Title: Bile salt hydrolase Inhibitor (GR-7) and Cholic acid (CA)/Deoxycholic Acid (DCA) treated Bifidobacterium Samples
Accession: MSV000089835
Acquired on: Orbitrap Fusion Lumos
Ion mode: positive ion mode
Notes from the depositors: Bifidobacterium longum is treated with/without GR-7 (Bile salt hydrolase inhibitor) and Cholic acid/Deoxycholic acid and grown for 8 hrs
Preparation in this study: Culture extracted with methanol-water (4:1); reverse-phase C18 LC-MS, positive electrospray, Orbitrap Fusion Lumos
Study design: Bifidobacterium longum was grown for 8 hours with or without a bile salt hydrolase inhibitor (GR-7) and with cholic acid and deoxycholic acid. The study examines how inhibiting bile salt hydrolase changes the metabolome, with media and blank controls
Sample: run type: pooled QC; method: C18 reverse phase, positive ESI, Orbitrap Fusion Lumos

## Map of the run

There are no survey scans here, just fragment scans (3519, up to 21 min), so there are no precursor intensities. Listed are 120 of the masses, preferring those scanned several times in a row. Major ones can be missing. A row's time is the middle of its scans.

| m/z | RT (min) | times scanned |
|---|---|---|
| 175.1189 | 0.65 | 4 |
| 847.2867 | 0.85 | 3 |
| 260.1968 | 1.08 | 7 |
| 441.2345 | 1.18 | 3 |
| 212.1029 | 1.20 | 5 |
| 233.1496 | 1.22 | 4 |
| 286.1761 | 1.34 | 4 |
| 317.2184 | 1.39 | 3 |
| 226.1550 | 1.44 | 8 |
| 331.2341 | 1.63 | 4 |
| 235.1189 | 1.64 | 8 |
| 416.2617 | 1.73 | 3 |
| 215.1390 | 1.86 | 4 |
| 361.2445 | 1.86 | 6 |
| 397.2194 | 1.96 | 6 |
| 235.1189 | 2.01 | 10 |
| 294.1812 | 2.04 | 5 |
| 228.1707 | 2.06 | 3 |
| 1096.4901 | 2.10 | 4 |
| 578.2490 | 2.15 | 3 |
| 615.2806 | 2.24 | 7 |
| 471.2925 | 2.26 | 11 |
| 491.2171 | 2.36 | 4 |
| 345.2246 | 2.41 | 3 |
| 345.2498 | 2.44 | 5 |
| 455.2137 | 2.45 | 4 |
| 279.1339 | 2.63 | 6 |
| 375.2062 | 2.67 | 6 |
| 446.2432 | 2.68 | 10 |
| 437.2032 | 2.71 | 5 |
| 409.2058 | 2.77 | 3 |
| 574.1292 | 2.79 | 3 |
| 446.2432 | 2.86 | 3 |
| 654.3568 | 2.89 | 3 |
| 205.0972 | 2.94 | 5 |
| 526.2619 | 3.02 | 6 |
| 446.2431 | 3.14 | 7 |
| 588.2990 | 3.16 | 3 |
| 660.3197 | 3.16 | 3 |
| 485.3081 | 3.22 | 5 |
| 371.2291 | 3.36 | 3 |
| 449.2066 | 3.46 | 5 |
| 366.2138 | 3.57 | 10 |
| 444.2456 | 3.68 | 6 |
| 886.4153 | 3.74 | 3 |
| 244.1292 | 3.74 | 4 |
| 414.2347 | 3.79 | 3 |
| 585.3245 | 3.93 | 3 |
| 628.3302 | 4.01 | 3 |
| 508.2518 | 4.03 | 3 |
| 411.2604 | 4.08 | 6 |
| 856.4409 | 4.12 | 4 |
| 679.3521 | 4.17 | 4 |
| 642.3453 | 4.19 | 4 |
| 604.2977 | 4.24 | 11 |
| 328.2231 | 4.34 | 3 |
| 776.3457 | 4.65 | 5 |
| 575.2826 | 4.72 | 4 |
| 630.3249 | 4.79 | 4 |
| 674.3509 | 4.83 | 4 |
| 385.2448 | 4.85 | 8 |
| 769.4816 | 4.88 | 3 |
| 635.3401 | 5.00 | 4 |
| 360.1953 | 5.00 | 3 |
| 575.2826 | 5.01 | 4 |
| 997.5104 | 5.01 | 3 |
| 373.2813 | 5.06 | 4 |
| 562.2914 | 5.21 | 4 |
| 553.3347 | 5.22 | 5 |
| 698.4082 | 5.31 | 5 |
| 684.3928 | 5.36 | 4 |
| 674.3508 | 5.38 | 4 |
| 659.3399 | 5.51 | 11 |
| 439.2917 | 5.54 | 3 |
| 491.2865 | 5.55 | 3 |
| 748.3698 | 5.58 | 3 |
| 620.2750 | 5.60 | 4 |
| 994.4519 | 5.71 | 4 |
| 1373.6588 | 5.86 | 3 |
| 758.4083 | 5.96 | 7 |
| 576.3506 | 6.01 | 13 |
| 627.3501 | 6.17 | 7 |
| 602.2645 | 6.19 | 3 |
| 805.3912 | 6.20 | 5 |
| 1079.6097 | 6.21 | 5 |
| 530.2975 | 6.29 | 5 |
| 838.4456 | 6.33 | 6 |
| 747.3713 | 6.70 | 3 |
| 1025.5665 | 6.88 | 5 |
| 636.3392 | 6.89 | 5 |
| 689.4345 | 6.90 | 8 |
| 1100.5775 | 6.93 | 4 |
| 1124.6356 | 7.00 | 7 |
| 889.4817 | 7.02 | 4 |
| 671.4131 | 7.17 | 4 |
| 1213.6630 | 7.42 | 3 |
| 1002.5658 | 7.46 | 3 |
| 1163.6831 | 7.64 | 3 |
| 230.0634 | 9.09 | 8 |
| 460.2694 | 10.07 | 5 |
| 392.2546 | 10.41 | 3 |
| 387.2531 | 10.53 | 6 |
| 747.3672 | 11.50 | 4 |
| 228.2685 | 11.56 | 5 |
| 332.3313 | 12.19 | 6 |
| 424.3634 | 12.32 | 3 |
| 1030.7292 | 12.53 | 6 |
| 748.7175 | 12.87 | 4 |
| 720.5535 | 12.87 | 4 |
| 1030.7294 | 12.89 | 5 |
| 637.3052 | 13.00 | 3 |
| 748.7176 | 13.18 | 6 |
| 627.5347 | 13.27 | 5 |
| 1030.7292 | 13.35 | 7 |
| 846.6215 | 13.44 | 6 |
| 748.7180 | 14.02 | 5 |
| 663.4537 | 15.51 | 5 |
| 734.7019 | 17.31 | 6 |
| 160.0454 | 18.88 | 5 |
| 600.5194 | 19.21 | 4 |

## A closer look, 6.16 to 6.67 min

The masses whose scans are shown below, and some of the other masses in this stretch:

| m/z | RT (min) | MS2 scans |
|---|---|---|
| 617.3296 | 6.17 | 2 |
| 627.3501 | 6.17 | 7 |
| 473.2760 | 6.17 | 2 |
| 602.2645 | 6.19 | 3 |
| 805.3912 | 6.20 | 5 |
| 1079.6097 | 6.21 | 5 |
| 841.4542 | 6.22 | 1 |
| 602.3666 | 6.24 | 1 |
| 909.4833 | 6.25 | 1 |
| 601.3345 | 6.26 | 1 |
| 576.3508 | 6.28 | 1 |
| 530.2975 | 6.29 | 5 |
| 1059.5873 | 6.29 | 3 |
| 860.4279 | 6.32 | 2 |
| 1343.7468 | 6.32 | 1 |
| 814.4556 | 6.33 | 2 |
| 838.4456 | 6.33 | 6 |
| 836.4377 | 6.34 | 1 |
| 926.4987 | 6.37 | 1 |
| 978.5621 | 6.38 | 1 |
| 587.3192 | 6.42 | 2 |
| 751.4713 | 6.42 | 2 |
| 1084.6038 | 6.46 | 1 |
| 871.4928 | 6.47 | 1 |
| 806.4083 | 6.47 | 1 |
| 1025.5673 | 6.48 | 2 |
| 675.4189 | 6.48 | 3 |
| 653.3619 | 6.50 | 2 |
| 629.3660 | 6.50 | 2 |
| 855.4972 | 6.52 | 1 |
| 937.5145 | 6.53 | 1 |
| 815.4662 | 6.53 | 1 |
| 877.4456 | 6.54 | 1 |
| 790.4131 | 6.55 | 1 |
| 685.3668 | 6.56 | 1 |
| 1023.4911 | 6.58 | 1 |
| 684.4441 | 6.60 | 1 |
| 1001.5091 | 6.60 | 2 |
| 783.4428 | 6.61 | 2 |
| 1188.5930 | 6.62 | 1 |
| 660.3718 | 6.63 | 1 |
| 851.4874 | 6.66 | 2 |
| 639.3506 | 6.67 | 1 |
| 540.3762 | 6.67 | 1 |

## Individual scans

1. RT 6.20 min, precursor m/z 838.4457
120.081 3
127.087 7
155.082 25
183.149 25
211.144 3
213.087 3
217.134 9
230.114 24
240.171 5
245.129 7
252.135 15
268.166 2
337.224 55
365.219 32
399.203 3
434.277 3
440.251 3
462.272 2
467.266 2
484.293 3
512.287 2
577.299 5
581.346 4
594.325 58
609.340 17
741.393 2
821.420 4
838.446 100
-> [M+H]+ of C41H59N9O10; a weak lead is CCC(C)C(NC(=O)C1CCCN1C(=O)CNC(=O)C1CCCN1C(=O)C(Cc1ccccc1)NC(=O)C1CCCN1)C(=O)N1CCCC1C(=O)NC(CC(N)=O)C(=O)O or something close to it. Class: Peptidomimetics.
Fragment ions: 120.081 C8H10N+; 127.087 C6H11N2O+; 155.082 C7H11N2O2+; 183.149 C10H19N2O+; 211.144 C11H19N2O2+; 217.134 C13H17N2O+; 240.171 C12H22N3O2+; 245.129 C14H17N2O2+; 252.135 C12H18N3O3+; 337.224 C17H29N4O3+; 741.393 C36H53N8O9+; 821.420 C41H57N8O10+; 838.446 C41H60N9O10+ precursor
Possible structures for C41H59N9O10 [M+H]+ (probability): CCC(C)C(NC(=O)C1CCCN1C(=O)CNC(=O)C1CCCN1C(=O)C(Cc1ccccc1)NC(=O)C1CCCN1)C(=O)N1CCCC1C(=O)NC(CC(N)=O)C(=O)O 47%; CC(C)CC(NC(=O)C1CCCN1C(=O)CNC(=O)C1CCCN1C(=O)C(Cc1ccccc1)NC(=O)C1CCCN1)C(=O)N1CCCC1C(=O)NC(CC(N)=O)C(=O)O (in silico) 5%; not listed 48%

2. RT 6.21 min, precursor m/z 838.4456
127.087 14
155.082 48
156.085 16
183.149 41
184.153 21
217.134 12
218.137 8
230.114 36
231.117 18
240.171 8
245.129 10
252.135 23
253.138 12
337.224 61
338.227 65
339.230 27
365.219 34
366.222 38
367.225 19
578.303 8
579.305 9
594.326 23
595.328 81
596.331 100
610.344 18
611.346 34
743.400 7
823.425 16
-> [M+H]+ of C41H59N9O10; a weak lead is CCC(C)C(NC(=O)C1CCCN1C(=O)CNC(=O)C1CCCN1C(=O)C(Cc1ccccc1)NC(=O)C1CCCN1)C(=O)N1CCCC1C(=O)NC(CC(N)=O)C(=O)O or something close to it.
Fragment ions: 127.087 C6H11N2O+; 155.082 C7H11N2O2+; 183.149 C10H19N2O+; 217.134 C13H17N2O+; 240.171 C12H22N3O2+; 245.129 C14H17N2O2+; 252.135 C12H18N3O3+; 337.224 C17H29N4O3+; 595.328 C36H43N4O4+; 610.344 C29H48N5O9+
Possible structures for C41H59N9O10 [M+H]+ (probability): CCC(C)C(NC(=O)C1CCCN1C(=O)CNC(=O)C1CCCN1C(=O)C(Cc1ccccc1)NC(=O)C1CCCN1)C(=O)N1CCCC1C(=O)NC(CC(N)=O)C(=O)O 11%; not listed 89%

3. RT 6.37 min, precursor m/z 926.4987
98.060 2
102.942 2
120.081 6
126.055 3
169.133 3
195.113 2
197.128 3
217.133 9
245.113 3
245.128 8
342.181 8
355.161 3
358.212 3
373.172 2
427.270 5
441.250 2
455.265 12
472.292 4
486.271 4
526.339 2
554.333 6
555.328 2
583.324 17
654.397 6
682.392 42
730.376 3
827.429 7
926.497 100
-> [M+H]+ of C45H67N9O12; a weak lead is CCC(C)C(NC(=O)C(Cc1ccccc1)NC(=O)C1CCCN1C(=O)C1CCCN1C(=O)C(N)C(C)C)C(=O)NC(CCC(N)=O)C(=O)N1CCCC1C(=O)NC(CCC(=O)O)C(=O)O or something close to it.
Fragment ions: 98.060 C5H8NO+; 120.081 C8H10N+; 126.055 C6H8NO2+; 169.133 C9H17N2O+; 195.113 C10H15N2O2+; 197.128 C10H17N2O2+; 217.133 C13H17N2O+; 245.113 C10H17N2O5+; 245.128 C14H17N2O2+; 342.181 C19H24N3O3+; 355.161 C15H23N4O6+; 358.212 C20H28N3O3+; 427.270 C24H35N4O3+; 730.376 C35H52N7O10+; 827.429 C40H59N8O11+; 926.497 C45H68N9O12+ precursor

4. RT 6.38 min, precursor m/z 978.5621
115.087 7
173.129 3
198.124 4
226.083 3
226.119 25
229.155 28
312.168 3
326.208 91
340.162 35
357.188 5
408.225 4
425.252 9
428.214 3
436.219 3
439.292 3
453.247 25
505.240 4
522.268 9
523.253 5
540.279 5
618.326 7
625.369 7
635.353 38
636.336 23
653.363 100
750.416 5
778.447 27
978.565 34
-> Ion C45H76N11O13+, likely [M+H]+ of C45H75N11O13; structure open.
Fragment ions: 115.087 C5H11N2O+; 226.119 C10H16N3O3+; 229.155 C11H21N2O3+; 408.225 C20H26N9O+; 750.416 C38H60N3O12+; 978.565 C45H76N11O13+ precursor

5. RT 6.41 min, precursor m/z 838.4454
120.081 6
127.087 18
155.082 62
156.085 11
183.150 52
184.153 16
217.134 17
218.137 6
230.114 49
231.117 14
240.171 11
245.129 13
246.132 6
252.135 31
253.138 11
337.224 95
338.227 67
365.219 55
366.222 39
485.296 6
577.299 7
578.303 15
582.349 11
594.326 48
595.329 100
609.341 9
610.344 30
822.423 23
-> Ion C41H60N9O10+, likely [M+H]+ of C41H59N9O10; structure open. A better scan would help confirm this.
Fragment ions: 120.081 C8H10N+; 127.087 C6H11N2O+; 155.082 C7H11N2O2+; 183.150 C10H19N2O+; 217.134 C13H17N2O+; 240.171 C12H22N3O2+; 245.129 C14H17N2O2+; 252.135 C12H18N3O3+; 365.219 C19H25N8+; 485.296 C23H41N4O7+; 577.299 C31H45O10+

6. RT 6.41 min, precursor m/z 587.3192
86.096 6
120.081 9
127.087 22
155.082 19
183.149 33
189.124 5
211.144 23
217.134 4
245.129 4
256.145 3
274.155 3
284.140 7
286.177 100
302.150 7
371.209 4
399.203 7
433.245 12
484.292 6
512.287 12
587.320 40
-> Ion C29H43N6O7+, likely [M+H]+ of C29H42N6O7; structure open. Class: Polypeptides.
Fragment ions: 86.096 C5H12N+; 120.081 C8H10N+; 127.087 C6H11N2O+; 155.082 C7H11N2O2+; 183.149 C10H19N2O+; 189.124 C8H17N2O3+; 211.144 C11H19N2O2+; 217.134 C13H17N2O+; 284.140 C16H18N3O2+; 286.177 C13H24N3O4+; 302.150 C16H20N3O3+; 433.245 C22H33N4O5+; 484.292 C26H38N5O4+; 512.287 C27H38N5O5+; 587.320 C29H43N6O7+ precursor
Possible structures for C29H42N6O7 [M+H]+ (probability): CC(C)CC(NC(=O)C1CCCN1C(=O)C(Cc1ccccc1)NC(=O)C1CCCN1C(=O)CN)C(=O)NCC(=O)O (in silico) 13%; CCC(C)C(NC(=O)C1CCCN1C(=O)C(Cc1ccccc1)NC(=O)C1CCCN1C(=O)CN)C(=O)NCC(=O)O (in silico) 6%; not listed 81%

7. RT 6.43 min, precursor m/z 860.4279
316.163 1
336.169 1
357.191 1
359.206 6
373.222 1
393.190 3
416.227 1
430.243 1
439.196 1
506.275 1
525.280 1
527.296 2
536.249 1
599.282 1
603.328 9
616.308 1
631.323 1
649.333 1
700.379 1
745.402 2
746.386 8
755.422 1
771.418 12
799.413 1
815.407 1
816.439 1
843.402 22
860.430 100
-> This mass peaks at the same time as that of scan 1, and the two masses fit one molecule, C41H59N9O10, as [M+H]+ there and [M+Na]+ here. The ion is then C41H59N9NaO10+.
Fragment ions: 815.407 C40H56N8NaO9+; 816.439 C40H59N9NaO8+; 843.402 C41H56N8NaO10+; 860.430 C41H59N9NaO10+ precursor
Possible structures for C41H59N9O10 [M+Na]+ (probability): CCC(C)C(NC(=O)C1CCCN1C(=O)CNC(=O)C1CCCN1C(=O)C(Cc1ccccc1)NC(=O)C1CCCN1)C(=O)N1CCCC1C(=O)NC(CC(N)=O)C(=O)O 22%; CC(C)CC(NC(=O)C1CCCN1C(=O)CNC(=O)C1CCCN1C(=O)C(Cc1ccccc1)NC(=O)C1CCCN1)C(=O)N1CCCC1C(=O)NC(CC(N)=O)C(=O)O (in silico) 9%; not listed 69%

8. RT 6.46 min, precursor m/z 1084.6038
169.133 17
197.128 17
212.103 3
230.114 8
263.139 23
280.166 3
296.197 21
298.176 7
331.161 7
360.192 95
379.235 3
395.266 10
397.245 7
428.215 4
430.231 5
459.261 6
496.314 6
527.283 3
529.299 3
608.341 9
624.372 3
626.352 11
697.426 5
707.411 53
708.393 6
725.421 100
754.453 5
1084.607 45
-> [M+H]+ of C52H81N11O14; a weak lead is CC(C)C(NC(=O)C(NC(=O)C1CCCN1C(=O)C(NC(=O)C(CCC(N)=O)NC(=O)C(N)C(C)O)C(C)O)C(C)C)C(=O)NC(C(=O)N1CCCC1C(=O)N1CCCC1C(=O)NC(Cc1ccccc1)C(=O)O)C(C)C or something close to it.
Fragment ions: 169.133 C9H17N2O+; 197.128 C10H17N2O2+; 230.114 C9H16N3O4+; 263.139 C14H19N2O3+; 296.197 C15H26N3O3+; 298.176 C14H24N3O4+; 331.161 C13H23N4O6+; 430.231 C19H28N9O3+; 1084.607 C52H82N11O14+ precursor
Possible structures for C52H81N11O14 [M+H]+ (probability): CC(C)C(NC(=O)C(NC(=O)C1CCCN1C(=O)C(NC(=O)C(CCC(N)=O)NC(=O)C(N)C(C)O)C(C)O)C(C)C)C(=O)NC(C(=O)N1CCCC1C(=O)N1CCCC1C(=O)NC(Cc1ccccc1)C(=O)O)C(C)C 15%; not listed 85%

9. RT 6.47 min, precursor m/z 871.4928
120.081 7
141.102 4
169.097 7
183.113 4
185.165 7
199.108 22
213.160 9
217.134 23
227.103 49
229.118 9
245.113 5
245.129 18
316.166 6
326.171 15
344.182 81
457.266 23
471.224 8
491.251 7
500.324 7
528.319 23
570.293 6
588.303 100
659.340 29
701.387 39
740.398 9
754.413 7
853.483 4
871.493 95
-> Ion C43H67N8O11+, likely [M+H]+ of C43H66N8O11; structure open.
Fragment ions: 120.081 C8H10N+; 169.097 C8H13N2O2+; 185.165 C10H21N2O+; 199.108 C9H15N2O3+; 213.160 C11H21N2O2+; 217.134 C13H17N2O+; 245.129 C14H17N2O2+; 316.166 C17H22N3O3+; 500.324 C27H42N5O4+; 570.293 C29H40N5O7+; 588.303 C29H42N5O8+; 853.483 C43H65N8O10+; 871.493 C43H67N8O11+ precursor

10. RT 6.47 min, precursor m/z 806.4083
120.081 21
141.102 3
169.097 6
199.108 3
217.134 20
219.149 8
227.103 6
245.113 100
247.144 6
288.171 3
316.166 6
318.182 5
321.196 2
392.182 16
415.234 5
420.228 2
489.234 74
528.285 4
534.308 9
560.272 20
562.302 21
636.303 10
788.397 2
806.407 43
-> [M+H]+ of C41H55N7O10; a weak lead is CC(NC(=O)C(NC(=O)C(N)Cc1ccccc1)C(C)C)C(=O)N1CCCC1C(=O)NC(Cc1ccccc1)C(=O)N1CCCC1C(=O)NC(CCC(=O)O)C(=O)O or something close to it. Class: Carboxylic acids and derivatives.
Fragment ions: 120.081 C8H10N+; 169.097 C8H13N2O2+; 217.134 C13H17N2O+; 219.149 C13H19N2O+; 247.144 C14H19N2O2+; 316.166 C17H22N3O3+; 318.182 C17H24N3O3+; 415.234 C22H31N4O4+; 489.234 C24H33N4O7+; 534.308 C30H40N5O4+; 560.272 C27H38N5O8+; 562.302 C31H40N5O5+; 636.303 C33H42N5O8+; 806.407 C41H56N7O10+ precursor

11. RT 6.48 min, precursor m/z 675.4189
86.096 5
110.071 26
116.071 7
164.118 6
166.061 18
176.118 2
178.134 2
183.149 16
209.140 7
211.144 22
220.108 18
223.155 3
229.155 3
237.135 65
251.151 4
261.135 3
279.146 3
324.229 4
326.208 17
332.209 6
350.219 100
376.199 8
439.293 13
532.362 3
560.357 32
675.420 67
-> Ion C33H55N8O7+, likely [M+H]+ of C33H54N8O7; structure open. Class: Polypeptides.
Fragment ions: 86.096 C5H12N+; 110.071 C5H8N3+; 116.071 C5H10NO2+; 164.118 C9H14N3+; 166.061 C7H8N3O2+; 183.149 C10H19N2O+; 209.140 C10H17N4O+; 211.144 C11H19N2O2+; 220.108 C11H14N3O2+; 237.135 C11H17N4O2+; 332.209 C17H26N5O2+; 376.199 C18H26N5O4+; 439.293 C23H35N8O+; 675.420 C33H55N8O7+ precursor

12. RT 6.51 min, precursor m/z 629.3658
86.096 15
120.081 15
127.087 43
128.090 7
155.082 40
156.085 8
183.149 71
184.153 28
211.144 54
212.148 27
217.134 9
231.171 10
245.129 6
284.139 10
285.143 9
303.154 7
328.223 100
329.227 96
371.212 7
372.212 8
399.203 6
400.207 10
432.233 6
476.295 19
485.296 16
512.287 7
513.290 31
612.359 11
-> [M+H]+ of C32H48N6O7; a weak lead is CCC(C)C(NC(=O)C1CCCN1C(=O)C(Cc1ccccc1)NC(=O)C1CCCN1C(=O)CN)C(=O)NC(C(=O)O)C(C)C or something close to it. Class: Polypeptides.
Fragment ions: 86.096 C5H12N+; 120.081 C8H10N+; 127.087 C6H11N2O+; 155.082 C7H11N2O2+; 183.149 C10H19N2O+; 211.144 C11H19N2O2+; 217.134 C13H17N2O+; 231.171 C11H23N2O3+; 245.129 C14H17N2O2+; 284.139 C16H18N3O2+; 303.154 C13H23N2O6+; 328.223 C16H30N3O4+; 329.227 C25H29+; 399.203 C21H27N4O4+; 400.207 C18H30N3O7+; 476.295 C20H40N6O7+•; 485.296 C23H41N4O7+; 512.287 C27H38N5O5+
Possible structures for C32H48N6O7 [M+H]+ (probability): CCC(C)C(NC(=O)C1CCCN1C(=O)C(Cc1ccccc1)NC(=O)C1CCCN1C(=O)CN)C(=O)NC(C(=O)O)C(C)C 35%; CC(C)CC(NC(=O)C1CCCN1C(=O)C(Cc1ccccc1)NC(=O)C1CCCN1C(=O)CN)C(=O)NC(C(=O)O)C(C)C (in silico) 5%; not listed 60%

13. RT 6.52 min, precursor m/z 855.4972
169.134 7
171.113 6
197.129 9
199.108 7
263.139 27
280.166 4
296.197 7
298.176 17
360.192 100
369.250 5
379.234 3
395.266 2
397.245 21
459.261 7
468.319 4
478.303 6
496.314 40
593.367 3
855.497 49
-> [M+H]+ of C43H66N8O10; a weak lead is CC(C)C(NC(=O)C(NC(=O)C1CCCN1C(=O)C(N)C(C)O)C(C)C)C(=O)NC(C(=O)N1CCCC1C(=O)N1CCCC1C(=O)NC(Cc1ccccc1)C(=O)O)C(C)C or something close to it. Class: Polypeptides.
Fragment ions: 169.134 C9H17N2O+; 171.113 C8H15N2O2+; 197.129 C10H17N2O2+; 199.108 C9H15N2O3+; 263.139 C14H19N2O3+; 280.166 C14H22N3O3+; 296.197 C15H26N3O3+; 855.497 C43H67N8O10+ precursor

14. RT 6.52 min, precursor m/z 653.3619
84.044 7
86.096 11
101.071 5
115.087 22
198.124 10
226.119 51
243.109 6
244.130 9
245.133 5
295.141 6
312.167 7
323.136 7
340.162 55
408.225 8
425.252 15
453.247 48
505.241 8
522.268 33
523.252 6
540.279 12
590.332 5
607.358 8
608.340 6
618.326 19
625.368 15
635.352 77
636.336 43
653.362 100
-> Ion C29H49N8O9+, likely [M+H]+ of C29H48N8O9; structure open. Class: Carboxylic acids and derivatives.
Fragment ions: 84.044 C4H6NO+; 86.096 C5H12N+; 101.071 C4H9N2O+; 115.087 C5H11N2O+; 198.124 C9H16N3O2+; 226.119 C10H16N3O3+; 245.133 C19H17+; 312.167 C13H22N5O4+; 323.136 C15H15N8O+; 340.162 C16H24N2O6+•; 408.225 C19H30N5O5+; 608.340 C28H46N7O8+; 618.326 C29H44N7O8+; 635.352 C29H47N8O8+; 636.336 C29H46N7O9+; 653.362 C29H49N8O9+ precursor

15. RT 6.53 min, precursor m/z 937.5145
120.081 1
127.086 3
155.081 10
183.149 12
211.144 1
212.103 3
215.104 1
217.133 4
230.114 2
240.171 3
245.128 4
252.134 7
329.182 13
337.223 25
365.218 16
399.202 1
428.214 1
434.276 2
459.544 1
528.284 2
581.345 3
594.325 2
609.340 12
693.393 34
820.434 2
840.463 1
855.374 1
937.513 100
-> Fragments with one fitting formula: 155.081 C7H11N2O2+, 127.086 C6H11N2O+. No confident formula. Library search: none.

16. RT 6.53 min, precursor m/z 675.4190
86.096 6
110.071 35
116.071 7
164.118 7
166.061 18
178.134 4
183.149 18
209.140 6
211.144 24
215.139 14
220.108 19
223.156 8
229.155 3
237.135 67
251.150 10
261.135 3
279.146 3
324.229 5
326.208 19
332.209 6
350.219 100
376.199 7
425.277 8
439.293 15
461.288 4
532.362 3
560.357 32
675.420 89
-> Ion C33H55N8O7+, likely [M+H]+ of C33H54N8O7; structure open.
Fragment ions: 86.096 C5H12N+; 110.071 C5H8N3+; 116.071 C5H10NO2+; 164.118 C9H14N3+; 166.061 C7H8N3O2+; 178.134 C10H16N3+; 183.149 C10H19N2O+; 209.140 C10H17N4O+; 211.144 C11H19N2O2+; 215.139 C10H19N2O3+; 220.108 C11H14N3O2+; 223.156 C11H19N4O+; 237.135 C11H17N4O2+; 251.150 C12H19N4O2+; 324.229 C17H30N3O3+; 332.209 C17H26N5O2+; 350.219 C17H28N5O3+; 439.293 C23H35N8O+; 675.420 C33H55N8O7+ precursor

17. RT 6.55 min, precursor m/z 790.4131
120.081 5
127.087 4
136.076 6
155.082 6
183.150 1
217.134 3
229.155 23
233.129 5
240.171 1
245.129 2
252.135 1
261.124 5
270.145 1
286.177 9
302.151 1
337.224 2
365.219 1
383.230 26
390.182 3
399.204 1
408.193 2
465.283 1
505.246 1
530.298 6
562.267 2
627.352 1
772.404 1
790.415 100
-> Likely CCC(C)C(NC(=O)C1CCCN1C(=O)CNC(=O)C1CCCN1C(=O)C(Cc1ccccc1)NC(=O)C1CCCN1C(=O)C(N)Cc1ccc(O)cc1)C(=O)O or a close isomer (C41H55N7O9, [M+H]+).
Fragment ions: 120.081 C8H10N+; 127.087 C6H11N2O+; 136.076 C8H10NO+; 155.082 C7H11N2O2+; 183.150 C10H19N2O+; 217.134 C13H17N2O+; 229.155 C11H21N2O3+; 233.129 C13H17N2O2+; 245.129 C14H17N2O2+; 252.135 C12H18N3O3+; 261.124 C14H17N2O3+; 337.224 C17H29N4O3+; 627.352 C36H51O9+; 790.415 C41H56N7O9+ precursor

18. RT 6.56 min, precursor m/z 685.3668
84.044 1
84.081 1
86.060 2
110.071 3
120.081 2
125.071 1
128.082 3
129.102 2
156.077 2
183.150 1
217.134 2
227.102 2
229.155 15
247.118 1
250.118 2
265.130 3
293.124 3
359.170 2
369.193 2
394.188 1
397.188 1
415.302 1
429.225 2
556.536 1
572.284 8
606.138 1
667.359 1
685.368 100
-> Fragments with one fitting formula: 156.077 C6H10N3O2+, 129.102 C6H13N2O+, 128.082 C5H10N3O+, 125.071 C6H9N2O+, 120.081 C8H10N+, 110.071 C5H8N3+, 86.060 C4H8NO+, 84.081 C5H10N+, 84.044 C4H6NO+. Possible markers: 110.071 (histidine immonium). Tentative formulas, best first: C33H49N8O8+ 0.09. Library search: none.

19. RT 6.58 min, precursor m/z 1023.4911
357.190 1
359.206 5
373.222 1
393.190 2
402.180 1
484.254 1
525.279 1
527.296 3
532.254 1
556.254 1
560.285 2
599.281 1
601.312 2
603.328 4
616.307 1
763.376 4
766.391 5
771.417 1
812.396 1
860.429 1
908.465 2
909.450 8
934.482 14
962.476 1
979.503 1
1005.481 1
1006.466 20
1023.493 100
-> Ion C50H68N10NaO12+, likely [M+Na]+ of C50H68N10O12; structure open. Class: Carboxylic acids and derivatives.
Fragment ions: 962.476 C49H65N9NaO10+; 979.503 C49H68N10NaO10+; 1005.481 C50H66N10NaO11+; 1006.466 C50H65N9NaO12+; 1023.493 C50H68N10NaO12+ precursor

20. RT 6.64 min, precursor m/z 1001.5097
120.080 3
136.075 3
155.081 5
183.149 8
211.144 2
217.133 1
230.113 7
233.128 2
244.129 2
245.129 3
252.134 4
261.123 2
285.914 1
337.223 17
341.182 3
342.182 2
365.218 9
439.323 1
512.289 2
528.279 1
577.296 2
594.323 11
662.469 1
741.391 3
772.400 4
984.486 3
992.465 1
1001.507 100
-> Comes out with scan 19, and the two masses fit one molecule, C50H68N10O12, as [M+Na]+ there and [M+H]+ here. [M+H]+ of C50H68N10O12; a weak lead is CCC(C)C(NC(=O)C1CCCN1C(=O)CNC(=O)C1CCCN1C(=O)C(Cc1ccccc1)NC(=O)C1CCCN1C(=O)C(N)Cc1ccc(O)cc1)C(=O)N1CCCC1C(=O)NC(CC(N)=O)C(=O)O or something close to it. Class: Carboxylic acids and derivatives.
Fragment ions: 120.080 C8H10N+; 136.075 C8H10NO+; 155.081 C7H11N2O2+; 183.149 C10H19N2O+; 211.144 C11H19N2O2+; 217.133 C13H17N2O+; 230.113 C9H16N3O4+; 233.128 C13H17N2O2+; 244.129 C10H18N3O4+; 245.129 C14H17N2O2+; 252.134 C12H18N3O3+; 261.123 C14H17N2O3+; 337.223 C17H29N4O3+; 365.218 C18H29N4O4+; 439.323 C18H43N6O6+; 1001.507 C50H69N10O12+ precursor

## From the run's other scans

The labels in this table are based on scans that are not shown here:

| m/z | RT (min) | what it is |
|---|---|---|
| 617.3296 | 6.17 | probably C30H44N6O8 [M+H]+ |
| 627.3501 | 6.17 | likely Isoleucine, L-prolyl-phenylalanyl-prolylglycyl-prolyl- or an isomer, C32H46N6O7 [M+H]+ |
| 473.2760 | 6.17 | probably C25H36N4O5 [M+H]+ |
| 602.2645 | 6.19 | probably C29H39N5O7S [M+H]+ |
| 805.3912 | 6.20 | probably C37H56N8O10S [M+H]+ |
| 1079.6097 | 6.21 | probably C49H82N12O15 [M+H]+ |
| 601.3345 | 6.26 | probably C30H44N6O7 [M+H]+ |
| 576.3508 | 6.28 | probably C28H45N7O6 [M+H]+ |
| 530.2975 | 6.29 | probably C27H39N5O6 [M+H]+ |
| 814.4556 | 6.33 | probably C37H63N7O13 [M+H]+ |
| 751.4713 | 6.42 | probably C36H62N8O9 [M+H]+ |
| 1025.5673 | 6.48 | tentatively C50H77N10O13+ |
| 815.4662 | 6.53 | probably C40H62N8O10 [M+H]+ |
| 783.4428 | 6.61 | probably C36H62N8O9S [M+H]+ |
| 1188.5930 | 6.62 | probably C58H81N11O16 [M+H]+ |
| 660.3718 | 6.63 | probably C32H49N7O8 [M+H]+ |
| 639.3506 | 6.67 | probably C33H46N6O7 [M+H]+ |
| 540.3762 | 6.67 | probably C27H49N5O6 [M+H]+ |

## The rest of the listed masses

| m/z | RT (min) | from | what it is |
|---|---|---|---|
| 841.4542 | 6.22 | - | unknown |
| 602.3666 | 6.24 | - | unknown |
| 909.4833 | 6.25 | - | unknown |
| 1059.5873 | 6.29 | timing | probably [2M+H]+ of the molecule that gives 530.2975 (C27H39N5O6) |
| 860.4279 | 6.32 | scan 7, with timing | probably [M+Na]+ of the molecule that gives 838.4456 (C41H59N9O10) |
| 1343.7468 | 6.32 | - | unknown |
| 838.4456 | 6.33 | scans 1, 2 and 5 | tentatively CCC(C)C(NC(=O)C1CCCN1C(=O)CNC(=O)C1CCCN1C(=O)C(Cc1ccccc1)NC(=O)C1CCCN1)C(=O)N1CCCC1C(=O)NC(CC(N)=O)C(=O)O or an isomer, C41H59N9O10 [M+H]+ |
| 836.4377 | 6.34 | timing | probably [M+Na]+ of the molecule that gives 814.4556 (C37H63N7O13) |
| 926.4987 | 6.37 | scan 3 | tentatively CCC(C)C(NC(=O)C(Cc1ccccc1)NC(=O)C1CCCN1C(=O)C1CCCN1C(=O)C(N)C(C)C)C(=O)NC(CCC(N)=O)C(=O)N1CCCC1C(=O)NC(CCC(=O)O)C(=O)O or an isomer, C45H67N9O12 [M+H]+ |
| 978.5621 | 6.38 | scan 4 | probably C45H75N11O13 [M+H]+ |
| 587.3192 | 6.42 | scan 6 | probably C29H42N6O7 [M+H]+ |
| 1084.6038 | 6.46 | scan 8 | tentatively CC(C)C(NC(=O)C(NC(=O)C1CCCN1C(=O)C(NC(=O)C(CCC(N)=O)NC(=O)C(N)C(C)O)C(C)O)C(C)C)C(=O)NC(C(=O)N1CCCC1C(=O)N1CCCC1C(=O)NC(Cc1ccccc1)C(=O)O)C(C)C or an isomer, C52H81N11O14 [M+H]+ |
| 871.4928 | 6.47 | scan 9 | probably C43H66N8O11 [M+H]+ |
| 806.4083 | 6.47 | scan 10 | tentatively CC(NC(=O)C(NC(=O)C(N)Cc1ccccc1)C(C)C)C(=O)N1CCCC1C(=O)NC(Cc1ccccc1)C(=O)N1CCCC1C(=O)NC(CCC(=O)O)C(=O)O or an isomer, C41H55N7O10 [M+H]+ |
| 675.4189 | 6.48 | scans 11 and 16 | probably C33H54N8O7 [M+H]+ |
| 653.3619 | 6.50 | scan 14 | probably C29H48N8O9 [M+H]+ |
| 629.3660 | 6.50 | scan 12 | tentatively CCC(C)C(NC(=O)C1CCCN1C(=O)C(Cc1ccccc1)NC(=O)C1CCCN1C(=O)CN)C(=O)NC(C(=O)O)C(C)C or an isomer, C32H48N6O7 [M+H]+ |
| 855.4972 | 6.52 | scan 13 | tentatively CC(C)C(NC(=O)C(NC(=O)C1CCCN1C(=O)C(N)C(C)O)C(C)C)C(=O)NC(C(=O)N1CCCC1C(=O)N1CCCC1C(=O)NC(Cc1ccccc1)C(=O)O)C(C)C or an isomer, C43H66N8O10 [M+H]+ |
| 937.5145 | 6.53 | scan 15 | unknown |
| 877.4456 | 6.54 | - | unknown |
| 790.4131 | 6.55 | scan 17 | likely CCC(C)C(NC(=O)C1CCCN1C(=O)CNC(=O)C1CCCN1C(=O)C(Cc1ccccc1)NC(=O)C1CCCN1C(=O)C(N)Cc1ccc(O)cc1)C(=O)O or an isomer, C41H55N7O9 [M+H]+ |
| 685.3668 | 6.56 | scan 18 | unknown |
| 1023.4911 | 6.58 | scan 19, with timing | probably [M+Na]+ of the molecule that gives 1001.5091 (C50H68N10O12) |
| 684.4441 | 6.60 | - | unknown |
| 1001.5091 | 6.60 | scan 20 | tentatively CCC(C)C(NC(=O)C1CCCN1C(=O)CNC(=O)C1CCCN1C(=O)C(Cc1ccccc1)NC(=O)C1CCCN1C(=O)C(N)Cc1ccc(O)cc1)C(=O)N1CCCC1C(=O)NC(CC(N)=O)C(=O)O or an isomer, C50H68N10O12 [M+H]+ |
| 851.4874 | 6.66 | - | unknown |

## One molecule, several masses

- At 6.29 min, 2 masses probably come from one molecule, C27H39N5O6: 530.2975 [M+H]+ and 1059.5873 [2M+H]+.
- At 6.33 min, 2 masses probably come from one molecule, C37H63N7O13: 814.4556 [M+H]+ and 836.4377 [M+Na]+.
- At 6.33 min, 2 masses probably come from one molecule, tentatively CCC(C)C(NC(=O)C1CCCN1C(=O)CNC(=O)C1CCCN1C(=O)C(Cc1ccccc1)NC(=O)C1CCCN1)C(=O)N1CCCC1C(=O)NC(CC(N)=O)C(=O)O or an isomer (C41H59N9O10): 838.4456 [M+H]+ and 860.4279 [M+Na]+.
- At 6.60 min, 2 masses probably come from one molecule, tentatively CCC(C)C(NC(=O)C1CCCN1C(=O)CNC(=O)C1CCCN1C(=O)C(Cc1ccccc1)NC(=O)C1CCCN1C(=O)C(N)Cc1ccc(O)cc1)C(=O)N1CCCC1C(=O)NC(CC(N)=O)C(=O)O or an isomer (C50H68N10O12): 1001.5091 [M+H]+ and 1023.4911 [M+Na]+.